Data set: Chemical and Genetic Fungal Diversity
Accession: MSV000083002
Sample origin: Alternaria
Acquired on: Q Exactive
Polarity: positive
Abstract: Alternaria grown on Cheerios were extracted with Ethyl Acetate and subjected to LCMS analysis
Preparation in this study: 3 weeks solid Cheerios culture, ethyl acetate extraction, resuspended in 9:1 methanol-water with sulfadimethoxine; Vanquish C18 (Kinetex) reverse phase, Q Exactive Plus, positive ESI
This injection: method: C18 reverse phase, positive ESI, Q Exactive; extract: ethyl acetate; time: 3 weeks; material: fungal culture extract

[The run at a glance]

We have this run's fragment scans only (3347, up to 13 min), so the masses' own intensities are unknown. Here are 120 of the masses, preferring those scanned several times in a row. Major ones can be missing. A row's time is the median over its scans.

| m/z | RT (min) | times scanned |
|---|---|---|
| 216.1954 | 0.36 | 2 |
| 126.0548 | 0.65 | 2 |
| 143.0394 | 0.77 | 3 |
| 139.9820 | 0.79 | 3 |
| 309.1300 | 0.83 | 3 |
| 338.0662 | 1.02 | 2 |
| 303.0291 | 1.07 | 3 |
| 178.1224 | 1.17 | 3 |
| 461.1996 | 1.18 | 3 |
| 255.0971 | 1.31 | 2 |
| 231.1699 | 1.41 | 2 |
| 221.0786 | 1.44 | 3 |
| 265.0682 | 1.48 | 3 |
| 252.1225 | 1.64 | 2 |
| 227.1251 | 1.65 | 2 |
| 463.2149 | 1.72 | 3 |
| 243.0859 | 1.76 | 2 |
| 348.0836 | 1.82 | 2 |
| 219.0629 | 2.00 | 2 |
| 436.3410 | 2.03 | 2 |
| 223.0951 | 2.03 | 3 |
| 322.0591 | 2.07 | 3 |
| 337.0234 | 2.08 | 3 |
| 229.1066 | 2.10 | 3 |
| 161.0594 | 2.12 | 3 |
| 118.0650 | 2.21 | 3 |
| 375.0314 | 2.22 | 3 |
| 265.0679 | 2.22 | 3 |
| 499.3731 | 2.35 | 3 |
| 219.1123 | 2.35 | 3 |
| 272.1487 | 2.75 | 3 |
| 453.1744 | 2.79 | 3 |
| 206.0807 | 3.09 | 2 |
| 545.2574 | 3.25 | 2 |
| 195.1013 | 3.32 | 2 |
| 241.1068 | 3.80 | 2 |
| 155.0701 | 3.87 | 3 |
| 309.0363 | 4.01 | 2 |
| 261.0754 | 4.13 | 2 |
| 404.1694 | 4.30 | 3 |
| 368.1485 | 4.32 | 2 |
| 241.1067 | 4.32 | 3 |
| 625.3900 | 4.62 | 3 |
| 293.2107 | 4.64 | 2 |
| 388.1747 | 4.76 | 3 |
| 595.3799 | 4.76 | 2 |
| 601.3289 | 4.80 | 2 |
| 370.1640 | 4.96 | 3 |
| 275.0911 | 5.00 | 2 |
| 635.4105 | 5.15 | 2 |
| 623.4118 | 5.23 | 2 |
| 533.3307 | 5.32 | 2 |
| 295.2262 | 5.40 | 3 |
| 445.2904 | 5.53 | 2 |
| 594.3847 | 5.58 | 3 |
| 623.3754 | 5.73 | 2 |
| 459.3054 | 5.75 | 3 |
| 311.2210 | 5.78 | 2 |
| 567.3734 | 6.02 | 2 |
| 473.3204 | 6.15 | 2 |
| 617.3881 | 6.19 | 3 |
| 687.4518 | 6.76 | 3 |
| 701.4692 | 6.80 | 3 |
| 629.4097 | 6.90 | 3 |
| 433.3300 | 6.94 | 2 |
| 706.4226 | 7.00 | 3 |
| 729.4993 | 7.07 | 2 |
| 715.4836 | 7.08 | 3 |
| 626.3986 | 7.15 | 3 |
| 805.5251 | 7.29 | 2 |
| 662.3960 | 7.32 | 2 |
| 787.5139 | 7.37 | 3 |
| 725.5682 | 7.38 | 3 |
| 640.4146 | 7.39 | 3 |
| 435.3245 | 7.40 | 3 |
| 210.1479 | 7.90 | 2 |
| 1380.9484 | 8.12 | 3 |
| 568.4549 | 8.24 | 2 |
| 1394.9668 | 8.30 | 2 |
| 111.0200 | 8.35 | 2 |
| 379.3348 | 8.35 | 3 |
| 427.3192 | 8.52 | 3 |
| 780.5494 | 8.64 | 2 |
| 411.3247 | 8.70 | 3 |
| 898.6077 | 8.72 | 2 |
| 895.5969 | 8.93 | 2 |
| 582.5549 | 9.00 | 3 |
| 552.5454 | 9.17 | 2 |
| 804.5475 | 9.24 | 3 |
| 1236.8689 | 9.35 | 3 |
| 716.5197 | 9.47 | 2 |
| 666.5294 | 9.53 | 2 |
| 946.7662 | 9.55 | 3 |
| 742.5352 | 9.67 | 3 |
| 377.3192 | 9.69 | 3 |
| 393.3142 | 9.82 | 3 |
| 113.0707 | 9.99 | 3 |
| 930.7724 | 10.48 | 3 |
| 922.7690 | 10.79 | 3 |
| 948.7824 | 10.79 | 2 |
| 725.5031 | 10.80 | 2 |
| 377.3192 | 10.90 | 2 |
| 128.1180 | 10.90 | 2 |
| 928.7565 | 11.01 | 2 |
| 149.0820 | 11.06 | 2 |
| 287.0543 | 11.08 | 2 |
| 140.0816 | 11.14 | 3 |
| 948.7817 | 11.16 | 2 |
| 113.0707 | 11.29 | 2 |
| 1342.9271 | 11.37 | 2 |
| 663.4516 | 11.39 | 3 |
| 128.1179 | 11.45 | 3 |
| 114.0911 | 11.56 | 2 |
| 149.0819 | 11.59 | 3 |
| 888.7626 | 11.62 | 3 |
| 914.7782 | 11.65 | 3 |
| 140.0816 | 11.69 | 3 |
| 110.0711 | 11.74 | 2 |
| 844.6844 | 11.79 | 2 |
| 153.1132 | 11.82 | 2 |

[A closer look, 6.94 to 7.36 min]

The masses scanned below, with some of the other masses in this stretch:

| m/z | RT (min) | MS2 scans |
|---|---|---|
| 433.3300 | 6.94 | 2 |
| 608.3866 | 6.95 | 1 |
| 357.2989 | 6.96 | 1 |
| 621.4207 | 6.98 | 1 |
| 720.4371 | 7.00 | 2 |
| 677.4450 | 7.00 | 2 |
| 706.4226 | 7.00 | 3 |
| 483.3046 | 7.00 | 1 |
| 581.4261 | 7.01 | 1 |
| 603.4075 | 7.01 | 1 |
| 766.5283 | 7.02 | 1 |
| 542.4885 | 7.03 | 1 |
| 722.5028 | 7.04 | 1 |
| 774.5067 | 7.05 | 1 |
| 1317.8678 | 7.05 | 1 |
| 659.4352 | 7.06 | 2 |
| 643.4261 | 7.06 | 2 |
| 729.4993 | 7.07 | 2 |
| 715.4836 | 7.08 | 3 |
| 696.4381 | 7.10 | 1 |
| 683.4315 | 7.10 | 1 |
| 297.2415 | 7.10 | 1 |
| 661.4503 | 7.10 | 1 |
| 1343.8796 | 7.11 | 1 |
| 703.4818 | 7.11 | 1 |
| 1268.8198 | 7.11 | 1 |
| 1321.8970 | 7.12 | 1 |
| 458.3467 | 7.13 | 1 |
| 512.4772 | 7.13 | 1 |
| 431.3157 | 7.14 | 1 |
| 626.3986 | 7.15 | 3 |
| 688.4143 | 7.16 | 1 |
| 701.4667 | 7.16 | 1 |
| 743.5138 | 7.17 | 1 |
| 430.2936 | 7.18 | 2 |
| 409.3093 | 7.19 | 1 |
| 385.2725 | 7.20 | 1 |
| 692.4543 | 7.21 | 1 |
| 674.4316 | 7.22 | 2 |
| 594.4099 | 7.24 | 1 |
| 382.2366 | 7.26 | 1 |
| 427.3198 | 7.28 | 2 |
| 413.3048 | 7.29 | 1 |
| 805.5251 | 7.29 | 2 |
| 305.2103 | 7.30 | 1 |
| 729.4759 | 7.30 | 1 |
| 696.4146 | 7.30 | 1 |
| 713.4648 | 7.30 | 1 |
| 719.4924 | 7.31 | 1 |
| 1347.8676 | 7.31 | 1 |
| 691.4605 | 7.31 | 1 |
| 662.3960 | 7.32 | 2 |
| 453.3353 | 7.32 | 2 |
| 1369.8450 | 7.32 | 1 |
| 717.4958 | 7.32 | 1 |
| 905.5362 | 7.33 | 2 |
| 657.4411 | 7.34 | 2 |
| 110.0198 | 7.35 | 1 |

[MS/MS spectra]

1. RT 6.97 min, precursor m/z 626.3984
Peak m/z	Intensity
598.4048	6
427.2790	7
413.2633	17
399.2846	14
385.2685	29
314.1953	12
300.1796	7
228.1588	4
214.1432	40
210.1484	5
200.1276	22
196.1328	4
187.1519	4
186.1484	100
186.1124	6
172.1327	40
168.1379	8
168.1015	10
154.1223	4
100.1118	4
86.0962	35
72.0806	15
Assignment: Likely formula C32H55N3O9 ([M+H]+, ion C32H56N3O9+). Confidence 0.99. Likely class: Peptidomimetics.
Peak assignments:
  72.0806 C4H10N+
  86.0962 C5H12N+
  100.1118 C6H14N+
  154.1223 C9H16NO+
  168.1015 C9H14NO2+
  168.1379 C10H18NO+
  172.1327 C9H18NO2+
  186.1124 C9H16NO3+
  186.1484 C10H20NO2+
  196.1328 C11H18NO2+
  200.1276 C10H18NO3+
  210.1484 C12H20NO2+
  214.1432 C11H20NO3+
  300.1796 C15H26NO5+
  314.1953 C16H28NO5+
  385.2685 C20H37N2O5+
  399.2846 C21H39N2O5+
  413.2633 C21H37N2O6+
  427.2790 C22H39N2O6+
  598.4048 C31H56N3O8+ loss of CO

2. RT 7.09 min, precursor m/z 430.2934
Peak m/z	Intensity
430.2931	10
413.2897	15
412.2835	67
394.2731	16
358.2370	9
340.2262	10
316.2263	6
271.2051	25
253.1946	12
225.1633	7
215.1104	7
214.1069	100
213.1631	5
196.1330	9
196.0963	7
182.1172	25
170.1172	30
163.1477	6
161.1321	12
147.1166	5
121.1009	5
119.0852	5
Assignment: C26H39NO4, [M+H]+, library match (level 2). SMILES CCC(C)c1c(O)c(C(=O)C2C3C(C)CC(C)CC3C=CC2C2(C)OC2C)c(O)n1C.
Peak assignments:
  119.0852 C9H11+
  121.1009 C9H13+
  147.1166 C11H15+
  161.1321 C12H17+
  163.1477 C12H19+
  170.1172 C9H16NO2+ (piece *c1c(O)c(C(C)CC)n(C)c1O)
  182.1172 C10H16NO2+
  196.0963 C10H14NO3+ (piece *C(=O)c1c(O)c(C(C)CC)n(C)c1O)
  196.1330 C11H18NO2+
  213.1631 C16H21+
  214.1069 C10H16NO4+
  225.1633 C17H21+
  316.2263 C20H30NO2+
  340.2262 C22H30NO2+ loss of C4H10O2
  358.2370 C22H32NO3+ (piece *C1C=CC2CC(C)CC(C)C2C1C(=O)c1c(O)c(C(C)CC)n(C)c1O)
  394.2731 C26H36NO2+ loss of 2 H2O
  412.2835 C26H38NO3+ loss of H2O
  430.2931 C26H40NO4+ (precursor)

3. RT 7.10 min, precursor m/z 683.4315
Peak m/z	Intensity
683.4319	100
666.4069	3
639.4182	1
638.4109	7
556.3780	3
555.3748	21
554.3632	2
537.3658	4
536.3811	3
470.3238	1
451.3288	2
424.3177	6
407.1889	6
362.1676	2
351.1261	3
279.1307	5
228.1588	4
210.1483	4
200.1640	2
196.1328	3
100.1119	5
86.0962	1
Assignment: Likely formula C36H60N4O7 ([M+Na]+, ion C36H60N4NaO7+). This ion alone may not settle the call. Confidence 0.86.
Peak assignments:
  86.0962 C5H12N+
  100.1119 C6H14N+
  196.1328 C11H18NO2+
  200.1640 C11H22NO2+
  210.1483 C12H20NO2+
  228.1588 C12H22NO3+
  279.1307 C12H20N2NaO4+
  351.1261 C13H20N4NaO6+
  362.1676 C16H25N3NaO5+
  407.1889 C17H28N4NaO6+
  536.3811 C31H51N3NaO3+
  638.4109 C35H57N3NaO6+ loss of CH3NO
  666.4069 C36H57N3NaO7+ loss of NH3
  683.4319 C36H60N4NaO7+ (precursor)

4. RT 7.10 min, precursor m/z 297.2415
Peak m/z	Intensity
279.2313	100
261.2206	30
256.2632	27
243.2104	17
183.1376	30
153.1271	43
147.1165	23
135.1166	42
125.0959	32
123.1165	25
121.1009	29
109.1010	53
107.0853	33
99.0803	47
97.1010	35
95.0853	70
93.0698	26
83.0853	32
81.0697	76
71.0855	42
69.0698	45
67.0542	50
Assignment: Tentatively the lipid FA 18:1;O2 (C18H34O4, [M+H-H2O]+). Confidence 0.53.
Peak assignments:
  67.0542 C5H7+
  69.0698 C5H9+
  71.0855 C5H11+
  81.0697 C6H9+
  83.0853 C6H11+
  93.0698 C7H9+
  95.0853 C7H11+
  97.1010 C7H13+
  99.0803 C6H11O+
  107.0853 C8H11+
  109.1010 C8H13+
  121.1009 C9H13+
  123.1165 C9H15+
  125.0959 C8H13O+
  135.1166 C10H15+
  147.1165 C11H15+
  153.1271 C10H17O+
  183.1376 C11H19O2+
  243.2104 C18H27+ loss of 3 H2O
  261.2206 C18H29O+ loss of 2 H2O
  279.2313 C18H31O2+ loss of H2O

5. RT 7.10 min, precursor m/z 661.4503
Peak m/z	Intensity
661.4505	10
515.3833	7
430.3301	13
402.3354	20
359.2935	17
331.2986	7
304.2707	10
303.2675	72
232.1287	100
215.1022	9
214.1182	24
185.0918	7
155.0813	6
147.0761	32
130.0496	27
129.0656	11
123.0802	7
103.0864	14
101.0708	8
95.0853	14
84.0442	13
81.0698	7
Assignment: Comes out with scan 3, and together they fit one molecule, C36H60N4O7, as [M+Na]+ there and [M+H]+ here. That would make the ion C36H61N4O7+.
Structure candidates for C36H60N4O7 [M+H]+, most likely first:
  13% CCCCCCC(C)CCC=C(C)C=CC(=O)C(C)CCC1OC(=O)C(CCC(N)=O)NC(=O)C(C)CNC(=O)C(C)NC(=O)C1C (in silico)
  3% C=C1NC(=O)C(C)C(CCC(C)C(=O)C=CC(C)CCC(C)CCCCCCC)OC(=O)C(CCC(N)=O)NC(=O)C(C)CNC1=O (in silico)
  84% none of these
Peak assignments:
  81.0698 C6H9+
  84.0442 C4H6NO+
  95.0853 C7H11+
  101.0708 C4H9N2O+
  103.0864 C4H11N2O+
  123.0802 C8H11O+
  129.0656 C5H9N2O2+
  130.0496 C5H8NO3+
  147.0761 C5H11N2O3+
  155.0813 C7H11N2O2+
  185.0918 C8H13N2O3+
  214.1182 C9H16N3O3+
  215.1022 C9H15N2O4+
  232.1287 C9H18N3O4+
  303.2675 C21H35O+
  331.2986 C23H39O+
  359.2935 C24H39O2+
  402.3354 C26H44NO2+
  430.3301 C27H44NO3+
  515.3833 C31H51N2O4+
  661.4505 C36H61N4O7+ (precursor)

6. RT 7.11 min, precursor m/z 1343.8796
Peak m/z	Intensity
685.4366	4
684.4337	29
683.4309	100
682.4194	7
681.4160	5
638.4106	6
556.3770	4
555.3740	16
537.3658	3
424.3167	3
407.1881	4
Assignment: Composition C72H120N8NaO14+; not identified further. This ion alone may not settle the call. Some main peaks are unassigned, so the spectrum may be mixed.

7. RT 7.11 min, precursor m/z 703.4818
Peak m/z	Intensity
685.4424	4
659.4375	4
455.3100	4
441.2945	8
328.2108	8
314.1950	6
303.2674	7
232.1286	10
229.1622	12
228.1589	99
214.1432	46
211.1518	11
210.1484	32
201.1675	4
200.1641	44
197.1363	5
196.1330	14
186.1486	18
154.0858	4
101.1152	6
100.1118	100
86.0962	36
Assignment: Level 4: C35H67N4O10+.
Peak assignments:
  86.0962 C5H12N+
  100.1118 C6H14N+
  154.0858 C8H12NO2+
  186.1486 C10H20NO2+
  196.1330 C11H18NO2+
  200.1641 C11H22NO2+
  210.1484 C12H20NO2+
  214.1432 C11H20NO3+
  228.1589 C12H22NO3+
  232.1286 C9H18N3O4+
  303.2674 C21H35O+
  314.1950 C16H28NO5+
  328.2108 C17H30NO5+
  441.2945 C23H41N2O6+

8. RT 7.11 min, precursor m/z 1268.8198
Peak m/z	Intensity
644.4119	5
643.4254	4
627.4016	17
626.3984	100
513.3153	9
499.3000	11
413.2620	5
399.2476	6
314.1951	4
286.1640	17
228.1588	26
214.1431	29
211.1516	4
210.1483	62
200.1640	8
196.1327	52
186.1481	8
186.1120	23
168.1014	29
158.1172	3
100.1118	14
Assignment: Elutes with scan 1, and the two masses fit one molecule, C32H55N3O9, as [M+H]+ there and [2M+NH4]+ here. The ion is then C64H114N7O18+.
Peak assignments:
  100.1118 C6H14N+
  168.1014 C9H14NO2+
  186.1120 C9H16NO3+
  186.1481 C10H20NO2+
  196.1327 C11H18NO2+
  200.1640 C11H22NO2+
  210.1483 C12H20NO2+
  214.1431 C11H20NO3+
  228.1588 C12H22NO3+
  286.1640 C14H24NO5+
  314.1951 C16H28NO5+
  399.2476 C20H35N2O6+

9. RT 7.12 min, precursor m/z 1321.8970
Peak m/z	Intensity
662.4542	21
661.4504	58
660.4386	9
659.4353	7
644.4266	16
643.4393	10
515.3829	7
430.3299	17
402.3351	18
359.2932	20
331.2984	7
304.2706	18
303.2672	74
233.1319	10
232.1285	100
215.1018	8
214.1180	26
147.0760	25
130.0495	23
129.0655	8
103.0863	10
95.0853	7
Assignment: Comes out with scan 3, and the two masses fit one molecule, C36H60N4O7, as [M+Na]+ there and [2M+H]+ here. The ion is then C72H121N8O14+.
Peak assignments:
  95.0853 C7H11+
  103.0863 C4H11N2O+
  129.0655 C5H9N2O2+
  130.0495 C5H8NO3+
  147.0760 C5H11N2O3+
  214.1180 C9H16N3O3+
  215.1018 C9H15N2O4+
  232.1285 C9H18N3O4+
  303.2672 C21H35O+
  331.2984 C23H39O+
  359.2932 C24H39O2+
  402.3351 C26H44NO2+

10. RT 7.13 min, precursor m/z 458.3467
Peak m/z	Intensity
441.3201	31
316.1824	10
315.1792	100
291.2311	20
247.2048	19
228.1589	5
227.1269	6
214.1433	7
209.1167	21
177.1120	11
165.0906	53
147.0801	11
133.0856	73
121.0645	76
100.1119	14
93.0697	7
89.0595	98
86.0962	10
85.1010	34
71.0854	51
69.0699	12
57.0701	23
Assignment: Composition C25H48NO6+; not identified further. Confidence 1.00.
Peak assignments:
  57.0701 C4H9+
  69.0699 C5H9+
  71.0854 C5H11+
  85.1010 C6H13+
  93.0697 C7H9+
  121.0645 C8H9O+
  147.0801 C10H11O+
  165.0906 C10H13O2+
  209.1167 C12H17O3+
  214.1433 C11H20NO3+
  227.1269 C12H19O4+
  228.1589 C12H22NO3+
  247.2048 C17H27O+
  315.1792 C16H27O6+
  441.3201 C25H45O6+ loss of NH3

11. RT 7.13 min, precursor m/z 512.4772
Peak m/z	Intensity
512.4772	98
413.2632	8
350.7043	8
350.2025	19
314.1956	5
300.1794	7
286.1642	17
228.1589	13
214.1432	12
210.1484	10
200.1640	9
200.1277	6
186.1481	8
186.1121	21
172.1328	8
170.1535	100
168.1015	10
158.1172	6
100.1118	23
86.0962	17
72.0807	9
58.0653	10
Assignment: Level 4: C30H61N3O3 | [M+H]+.
Peak assignments:
  58.0653 C3H8N+
  72.0807 C4H10N+
  86.0962 C5H12N+
  100.1118 C6H14N+
  158.1172 C8H16NO2+
  168.1015 C9H14NO2+
  170.1535 C10H20NO+
  172.1328 C9H18NO2+
  186.1121 C9H16NO3+
  186.1481 C10H20NO2+
  200.1277 C10H18NO3+
  200.1640 C11H22NO2+
  210.1484 C12H20NO2+
  214.1432 C11H20NO3+
  228.1589 C12H22NO3+
  512.4772 C30H62N3O3+ (precursor)

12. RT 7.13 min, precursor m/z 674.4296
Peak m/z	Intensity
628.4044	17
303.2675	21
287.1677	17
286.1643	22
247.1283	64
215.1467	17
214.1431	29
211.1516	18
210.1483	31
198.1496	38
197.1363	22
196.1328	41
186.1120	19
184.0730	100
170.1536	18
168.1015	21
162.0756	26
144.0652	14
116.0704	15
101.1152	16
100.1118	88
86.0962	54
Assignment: By mass alone: 170.1536 C10H20NO+, 144.0652 C6H10NO3+, 116.0704 C5H10NO2+, 100.1118 C6H14N+, 86.0962 C5H12N+.

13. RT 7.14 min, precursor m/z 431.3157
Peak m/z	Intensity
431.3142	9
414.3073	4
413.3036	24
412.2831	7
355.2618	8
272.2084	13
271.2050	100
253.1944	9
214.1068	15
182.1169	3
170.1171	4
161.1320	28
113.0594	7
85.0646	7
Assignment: Likely formula C27H42O4 ([M+H]+, ion C27H43O4+). Confidence 0.95. Likely class: Steroids and steroid derivatives.
Peak assignments:
  85.0646 C5H9O+
  113.0594 C6H9O2+
  161.1320 C12H17+
  253.1944 C19H25+
  271.2050 C19H27O+
  355.2618 C24H35O2+ loss of C3H8O2
  413.3036 C27H41O3+ loss of H2O
  431.3142 C27H43O4+ (precursor)

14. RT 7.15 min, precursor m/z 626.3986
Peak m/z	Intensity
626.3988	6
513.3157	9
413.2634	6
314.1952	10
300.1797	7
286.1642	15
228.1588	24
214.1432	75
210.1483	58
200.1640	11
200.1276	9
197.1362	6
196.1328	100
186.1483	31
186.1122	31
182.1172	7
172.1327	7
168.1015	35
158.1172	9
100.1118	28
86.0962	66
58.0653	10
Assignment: Composition C32H56N3O9+; not identified further. Confidence 1.00.
Peak assignments:
  58.0653 C3H8N+
  86.0962 C5H12N+
  100.1118 C6H14N+
  158.1172 C8H16NO2+
  168.1015 C9H14NO2+
  172.1327 C9H18NO2+
  182.1172 C10H16NO2+
  186.1122 C9H16NO3+
  186.1483 C10H20NO2+
  196.1328 C11H18NO2+
  200.1276 C10H18NO3+
  200.1640 C11H22NO2+
  210.1483 C12H20NO2+
  214.1432 C11H20NO3+
  228.1588 C12H22NO3+
  286.1642 C14H24NO5+
  300.1797 C15H26NO5+
  314.1952 C16H28NO5+
  413.2634 C21H37N2O6+
  513.3157 C26H45N2O8+
  626.3988 C32H56N3O9+ (precursor)

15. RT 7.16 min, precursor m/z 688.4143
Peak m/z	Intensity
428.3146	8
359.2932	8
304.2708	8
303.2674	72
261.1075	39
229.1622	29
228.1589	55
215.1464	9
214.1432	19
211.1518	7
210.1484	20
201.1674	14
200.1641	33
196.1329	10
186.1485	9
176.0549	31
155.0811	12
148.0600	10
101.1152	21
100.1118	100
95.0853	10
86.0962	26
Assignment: By mass alone: 155.0811 C7H11N2O2+, 100.1118 C6H14N+, 95.0853 C7H11+, 86.0962 C5H12N+. Commonly read as 86.0962 (leucine or isoleucine immonium), though other structures fit.

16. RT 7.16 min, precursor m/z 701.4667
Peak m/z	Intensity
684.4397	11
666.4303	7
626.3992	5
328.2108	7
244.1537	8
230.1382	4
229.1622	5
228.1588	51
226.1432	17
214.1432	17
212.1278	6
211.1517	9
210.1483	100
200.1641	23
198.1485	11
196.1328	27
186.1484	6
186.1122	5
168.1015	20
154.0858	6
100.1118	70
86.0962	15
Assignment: Likely formula C35H61N3O10 ([M+NH4]+, ion C35H65N4O10+). Confidence 0.98.
Peak assignments:
  86.0962 C5H12N+
  100.1118 C6H14N+
  154.0858 C8H12NO2+
  168.1015 C9H14NO2+
  186.1122 C9H16NO3+
  186.1484 C10H20NO2+
  196.1328 C11H18NO2+
  198.1485 C11H20NO2+
  200.1641 C11H22NO2+
  210.1483 C12H20NO2+
  212.1278 C11H18NO3+
  214.1432 C11H20NO3+
  226.1432 C12H20NO3+
  228.1588 C12H22NO3+
  230.1382 C11H20NO4+
  244.1537 C12H22NO4+
  328.2108 C17H30NO5+
  626.3992 C32H56N3O9+ loss of C3H9NO
  666.4303 C35H60N3O9+ loss of H2O + NH3
  684.4397 C35H62N3O10+ loss of NH3

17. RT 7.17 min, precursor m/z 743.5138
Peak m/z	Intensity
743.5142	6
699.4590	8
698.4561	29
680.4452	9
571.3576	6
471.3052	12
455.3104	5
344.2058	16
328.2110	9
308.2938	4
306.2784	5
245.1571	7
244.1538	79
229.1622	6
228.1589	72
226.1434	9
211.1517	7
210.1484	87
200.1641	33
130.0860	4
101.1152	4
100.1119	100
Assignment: Precursor loses C2H7N to 698.4561. By mass alone: 100.1119 C6H14N+.

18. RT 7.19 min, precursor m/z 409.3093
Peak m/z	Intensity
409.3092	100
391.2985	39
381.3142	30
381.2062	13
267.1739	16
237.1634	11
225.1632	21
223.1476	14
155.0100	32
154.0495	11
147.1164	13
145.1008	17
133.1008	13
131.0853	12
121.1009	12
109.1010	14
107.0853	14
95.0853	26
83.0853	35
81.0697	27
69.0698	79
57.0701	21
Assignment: Composition C28H41O2+; not identified further. Confidence 0.93.
Peak assignments:
  57.0701 C4H9+
  69.0698 C5H9+
  81.0697 C6H9+
  83.0853 C6H11+
  95.0853 C7H11+
  107.0853 C8H11+
  109.1010 C8H13+
  121.1009 C9H13+
  131.0853 C10H11+
  133.1008 C10H13+
  145.1008 C11H13+
  147.1164 C11H15+
  223.1476 C17H19+
  225.1632 C17H21+
  237.1634 C18H21+
  267.1739 C19H23O+
  381.3142 C27H41O+ loss of CO
  391.2985 C28H39O+ loss of H2O
  409.3092 C28H41O2+ (precursor)

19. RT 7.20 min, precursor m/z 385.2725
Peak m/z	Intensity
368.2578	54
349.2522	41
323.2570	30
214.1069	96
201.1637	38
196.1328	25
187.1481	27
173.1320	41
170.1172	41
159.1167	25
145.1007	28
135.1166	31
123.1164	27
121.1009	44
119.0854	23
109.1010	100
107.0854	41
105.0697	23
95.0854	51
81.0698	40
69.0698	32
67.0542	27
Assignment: Composition C25H37O3+; not identified further. Confidence 0.93.
Peak assignments:
  67.0542 C5H7+
  69.0698 C5H9+
  81.0698 C6H9+
  95.0854 C7H11+
  105.0697 C8H9+
  107.0854 C8H11+
  109.1010 C8H13+
  119.0854 C9H11+
  121.1009 C9H13+
  123.1164 C9H15+
  135.1166 C10H15+
  145.1007 C11H13+
  159.1167 C12H15+
  173.1320 C13H17+
  187.1481 C14H19+
  201.1637 C15H21+
  349.2522 C25H33O+ loss of 2 H2O

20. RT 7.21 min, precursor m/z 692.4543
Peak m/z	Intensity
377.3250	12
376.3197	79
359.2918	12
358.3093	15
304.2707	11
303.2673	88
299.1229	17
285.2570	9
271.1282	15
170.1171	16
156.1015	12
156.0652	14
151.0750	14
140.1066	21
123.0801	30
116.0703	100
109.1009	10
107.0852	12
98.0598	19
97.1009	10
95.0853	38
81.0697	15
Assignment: Ion formula probably C35H66NO12+. This scan alone may not settle the call. Confidence 0.63.
Peak assignments:
  81.0697 C6H9+
  95.0853 C7H11+
  97.1009 C7H13+
  107.0852 C8H11+
  109.1009 C8H13+
  123.0801 C8H11O+
  151.0750 C9H11O2+
  156.0652 C7H10NO3+
  156.1015 C8H14NO2+
  170.1171 C9H16NO2+
  285.2570 C21H33+
  303.2673 C21H35O+
  358.3093 C24H40NO+
  376.3197 C24H42NO2+

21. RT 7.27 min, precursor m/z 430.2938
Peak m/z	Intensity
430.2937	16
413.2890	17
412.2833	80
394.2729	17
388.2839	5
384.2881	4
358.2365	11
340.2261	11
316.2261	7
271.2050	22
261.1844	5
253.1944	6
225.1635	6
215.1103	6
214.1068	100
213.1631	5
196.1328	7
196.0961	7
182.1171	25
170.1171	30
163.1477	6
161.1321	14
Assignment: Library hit: CC(CC)c1c(O)c(C(=O)C2C3C(C)CC(C)CC3C=CC2C2(C)OC2C)c(O)n1C; C26H39NO4; [M+H]+.
Peak assignments:
  161.1321 C12H17+
  163.1477 C12H19+
  170.1171 C9H16NO2+ (piece *c1c(O)c(C(C)CC)n(C)c1O)
  182.1171 C10H16NO2+
  196.0961 C10H14NO3+ (piece *C(=O)c1c(O)c(C(C)CC)n(C)c1O)
  196.1328 C11H18NO2+
  213.1631 C16H21+
  214.1068 C10H16NO4+
  225.1635 C17H21+
  261.1844 C17H25O2+ (piece *C(=O)C1C2C(C)CC(C)CC2C=CC1C1(C)OC1C)
  316.2261 C20H30NO2+
  340.2261 C22H30NO2+ loss of C4H10O2
  358.2365 C22H32NO3+ (piece *C1C=CC2CC(C)CC(C)C2C1C(=O)c1c(O)c(C(C)CC)n(C)c1O)
  384.2881 C25H38NO2+ loss of CH2O2
  388.2839 C24H38NO3+ loss of C2H2O
  394.2729 C26H36NO2+ loss of 2 H2O
  412.2833 C26H38NO3+ loss of H2O
  430.2937 C26H40NO4+ (precursor)

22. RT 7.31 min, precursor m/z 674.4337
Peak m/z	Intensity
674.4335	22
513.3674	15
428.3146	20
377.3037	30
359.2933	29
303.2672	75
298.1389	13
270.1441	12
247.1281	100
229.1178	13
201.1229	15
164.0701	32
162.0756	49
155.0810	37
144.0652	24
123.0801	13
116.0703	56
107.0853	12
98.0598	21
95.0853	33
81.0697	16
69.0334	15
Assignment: [M+H]+ of C37H59N3O8; a weak lead is Fusaristatin B, C=C1NC(=O)C(C)C(CCC(C)C(=O)C=CC(C)=CCCC(C)CCCCCC)OC(=O)C(CCCC(=O)O)NC(=O)C(C)CNC1=O or something close to it. Confidence 0.51.
Structure candidates for C37H59N3O8 [M+H]+, most likely first:
  38% Fusaristatin B, C=C1NC(=O)C(C)C(CCC(C)C(=O)C=CC(C)=CCCC(C)CCCCCC)OC(=O)C(CCCC(=O)O)NC(=O)C(C)CNC1=O
  62% none of these
Peak assignments:
  69.0334 C4H5O+
  81.0697 C6H9+
  95.0853 C7H11+
  98.0598 C5H8NO+
  107.0853 C8H11+
  116.0703 C5H10NO2+
  123.0801 C8H11O+
  144.0652 C6H10NO3+
  155.0810 C7H11N2O2+
  162.0756 C6H12NO4+
  164.0701 C9H10NO2+
  201.1229 C9H17N2O3+
  229.1178 C10H17N2O4+
  247.1281 C10H19N2O5+
  270.1441 C12H20N3O4+
  298.1389 C13H20N3O5+
  303.2672 C21H35O+
  359.2933 C24H39O2+
  377.3037 C24H41O3+
  428.3146 C27H42NO3+
  513.3674 C31H49N2O4+
  674.4335 C37H60N3O8+ (precursor)

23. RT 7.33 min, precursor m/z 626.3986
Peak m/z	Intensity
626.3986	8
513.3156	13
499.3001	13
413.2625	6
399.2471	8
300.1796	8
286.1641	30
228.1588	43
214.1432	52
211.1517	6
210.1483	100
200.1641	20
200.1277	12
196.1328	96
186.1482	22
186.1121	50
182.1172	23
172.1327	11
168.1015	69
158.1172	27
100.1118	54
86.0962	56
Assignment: Composition C32H56N3O9+; not identified further. Confidence 1.00. Likely class: Peptidomimetics.
Peak assignments:
  86.0962 C5H12N+
  100.1118 C6H14N+
  158.1172 C8H16NO2+
  168.1015 C9H14NO2+
  172.1327 C9H18NO2+
  182.1172 C10H16NO2+
  186.1121 C9H16NO3+
  186.1482 C10H20NO2+
  196.1328 C11H18NO2+
  200.1277 C10H18NO3+
  200.1641 C11H22NO2+
  210.1483 C12H20NO2+
  214.1432 C11H20NO3+
  228.1588 C12H22NO3+
  286.1641 C14H24NO5+
  300.1796 C15H26NO5+
  399.2471 C20H35N2O6+
  413.2625 C21H37N2O6+
  499.3001 C25H43N2O8+
  513.3156 C26H45N2O8+
  626.3986 C32H56N3O9+ (precursor)

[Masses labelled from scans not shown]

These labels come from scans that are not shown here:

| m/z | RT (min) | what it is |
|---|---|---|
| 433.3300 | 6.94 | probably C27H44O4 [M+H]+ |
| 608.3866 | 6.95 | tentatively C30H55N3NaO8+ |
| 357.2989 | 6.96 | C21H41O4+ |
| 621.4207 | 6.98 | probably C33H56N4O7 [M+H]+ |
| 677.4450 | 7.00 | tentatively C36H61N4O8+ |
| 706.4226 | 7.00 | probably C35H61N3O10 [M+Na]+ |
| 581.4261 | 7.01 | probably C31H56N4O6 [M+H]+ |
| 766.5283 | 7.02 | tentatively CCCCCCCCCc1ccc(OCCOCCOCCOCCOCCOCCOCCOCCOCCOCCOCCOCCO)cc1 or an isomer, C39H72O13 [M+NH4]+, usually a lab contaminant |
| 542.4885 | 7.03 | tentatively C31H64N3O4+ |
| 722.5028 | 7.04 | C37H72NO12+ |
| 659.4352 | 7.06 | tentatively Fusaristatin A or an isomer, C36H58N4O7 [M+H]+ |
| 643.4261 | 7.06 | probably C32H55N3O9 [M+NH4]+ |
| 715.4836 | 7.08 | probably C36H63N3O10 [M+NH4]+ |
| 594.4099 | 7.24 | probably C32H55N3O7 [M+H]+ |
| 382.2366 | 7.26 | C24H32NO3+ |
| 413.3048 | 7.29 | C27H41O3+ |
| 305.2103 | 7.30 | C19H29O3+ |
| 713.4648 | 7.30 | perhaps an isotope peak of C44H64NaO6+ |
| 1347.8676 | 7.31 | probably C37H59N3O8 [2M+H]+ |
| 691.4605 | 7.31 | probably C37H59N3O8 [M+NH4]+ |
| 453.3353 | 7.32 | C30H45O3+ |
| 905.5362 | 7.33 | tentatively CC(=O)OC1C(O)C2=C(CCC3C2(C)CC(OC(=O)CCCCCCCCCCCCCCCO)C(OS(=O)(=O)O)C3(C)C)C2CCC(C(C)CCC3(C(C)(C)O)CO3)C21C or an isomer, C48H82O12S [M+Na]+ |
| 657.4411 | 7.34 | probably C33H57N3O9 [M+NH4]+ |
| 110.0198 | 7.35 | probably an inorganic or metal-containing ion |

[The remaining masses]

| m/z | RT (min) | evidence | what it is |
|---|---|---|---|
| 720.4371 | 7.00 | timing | probably [M+Na]+ of the molecule that gives 715.4836 (C36H63N3O10) |
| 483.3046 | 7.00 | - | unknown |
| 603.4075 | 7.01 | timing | probably [M+Na]+ of the molecule that gives 581.4261 (C31H56N4O6) |
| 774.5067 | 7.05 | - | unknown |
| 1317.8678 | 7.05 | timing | probably [2M+H]+ of the molecule that gives 659.4352 (tentatively Fusaristatin A or an isomer) |
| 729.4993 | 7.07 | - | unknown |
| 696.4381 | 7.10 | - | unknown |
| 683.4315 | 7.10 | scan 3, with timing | probably [M+Na]+ of the molecule that gives 661.4503 (C36H60N4O7) |
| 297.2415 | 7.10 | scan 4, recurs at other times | tentatively FA 18:1;O2, C18H34O4 [M+H-H2O]+ (perhaps background, or a peak's tail) |
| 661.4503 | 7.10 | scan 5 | probably C36H60N4O7 [M+H]+ |
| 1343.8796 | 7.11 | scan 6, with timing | probably [2M+Na]+ of the molecule that gives 661.4503 (C36H60N4O7) |
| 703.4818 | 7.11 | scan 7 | C35H67N4O10+ |
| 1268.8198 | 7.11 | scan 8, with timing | probably [2M+NH4]+ of the molecule that gives 626.3986 (C32H55N3O9) |
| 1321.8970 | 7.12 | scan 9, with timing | probably [2M+H]+ of the molecule that gives 661.4503 (C36H60N4O7) |
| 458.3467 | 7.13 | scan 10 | C25H48NO6+ |
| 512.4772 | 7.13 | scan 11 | probably C30H61N3O3 [M+H]+ |
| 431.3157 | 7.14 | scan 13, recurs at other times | probably C27H42O4 [M+H]+ (perhaps background, or a peak's tail) |
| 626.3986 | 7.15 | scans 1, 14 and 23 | probably C32H55N3O9 [M+H]+ |
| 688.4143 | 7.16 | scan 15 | unknown |
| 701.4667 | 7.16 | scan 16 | probably C35H61N3O10 [M+NH4]+ |
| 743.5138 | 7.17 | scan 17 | unknown |
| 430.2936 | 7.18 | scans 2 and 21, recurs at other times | putatively CCC(C)c1c(O)c(C(=O)C2C3C(C)CC(C)CC3C=CC2C2(C)OC2C)c(O)n1C, C26H39NO4 [M+H]+ (perhaps background, or a peak's tail) |
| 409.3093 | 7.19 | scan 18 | C28H41O2+ |
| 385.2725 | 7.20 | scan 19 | C25H37O3+ |
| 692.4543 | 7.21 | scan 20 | tentatively C35H66NO12+ |
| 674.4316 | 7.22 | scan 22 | tentatively Fusaristatin B or an isomer, C37H59N3O8 [M+H]+ |
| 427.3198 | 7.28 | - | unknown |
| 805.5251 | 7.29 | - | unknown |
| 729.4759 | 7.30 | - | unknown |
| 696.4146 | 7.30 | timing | probably [M+Na]+ of the molecule that gives 674.4316 (tentatively Fusaristatin B or an isomer) |
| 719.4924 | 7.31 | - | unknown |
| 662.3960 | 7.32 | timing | probably [M+Na]+ of the molecule that gives 657.4411 (C33H57N3O9) |
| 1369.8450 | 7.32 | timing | probably [2M+Na]+ of the molecule that gives 691.4605 (C37H59N3O8) |
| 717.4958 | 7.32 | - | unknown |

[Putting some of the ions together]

- At 7.01 min, 2 masses probably come from one molecule, C31H56N4O6: 581.4261 [M+H]+ and 603.4075 [M+Na]+.
- At 7.06 min, 2 masses probably come from one molecule, tentatively Fusaristatin A or an isomer (C36H58N4O7): 659.4352 [M+H]+ and 1317.8678 [2M+H]+.
- At 7.08 min, 2 masses probably come from one molecule, C36H63N3O10: 715.4836 [M+NH4]+ and 720.4371 [M+Na]+.
- At 7.10 min, 4 masses probably come from one molecule, C36H60N4O7: 661.4503 [M+H]+, 683.4315 [M+Na]+, 1321.8970 [2M+H]+ and 1343.8796 [2M+Na]+.
- At 7.15 min, 2 masses probably come from one molecule, C32H55N3O9: 626.3986 [M+H]+ and 1268.8198 [2M+NH4]+.
- At 7.22 min, 2 masses probably come from one molecule, tentatively Fusaristatin B or an isomer (C37H59N3O8): 674.4316 [M+H]+ and 696.4146 [M+Na]+.
- At 7.31 min, 2 masses probably come from one molecule, C37H59N3O8: 691.4605 [M+NH4]+ and 1369.8450 [2M+Na]+.
- At 7.34 min, 2 masses probably come from one molecule, C33H57N3O9: 657.4411 [M+NH4]+ and 662.3960 [M+Na]+.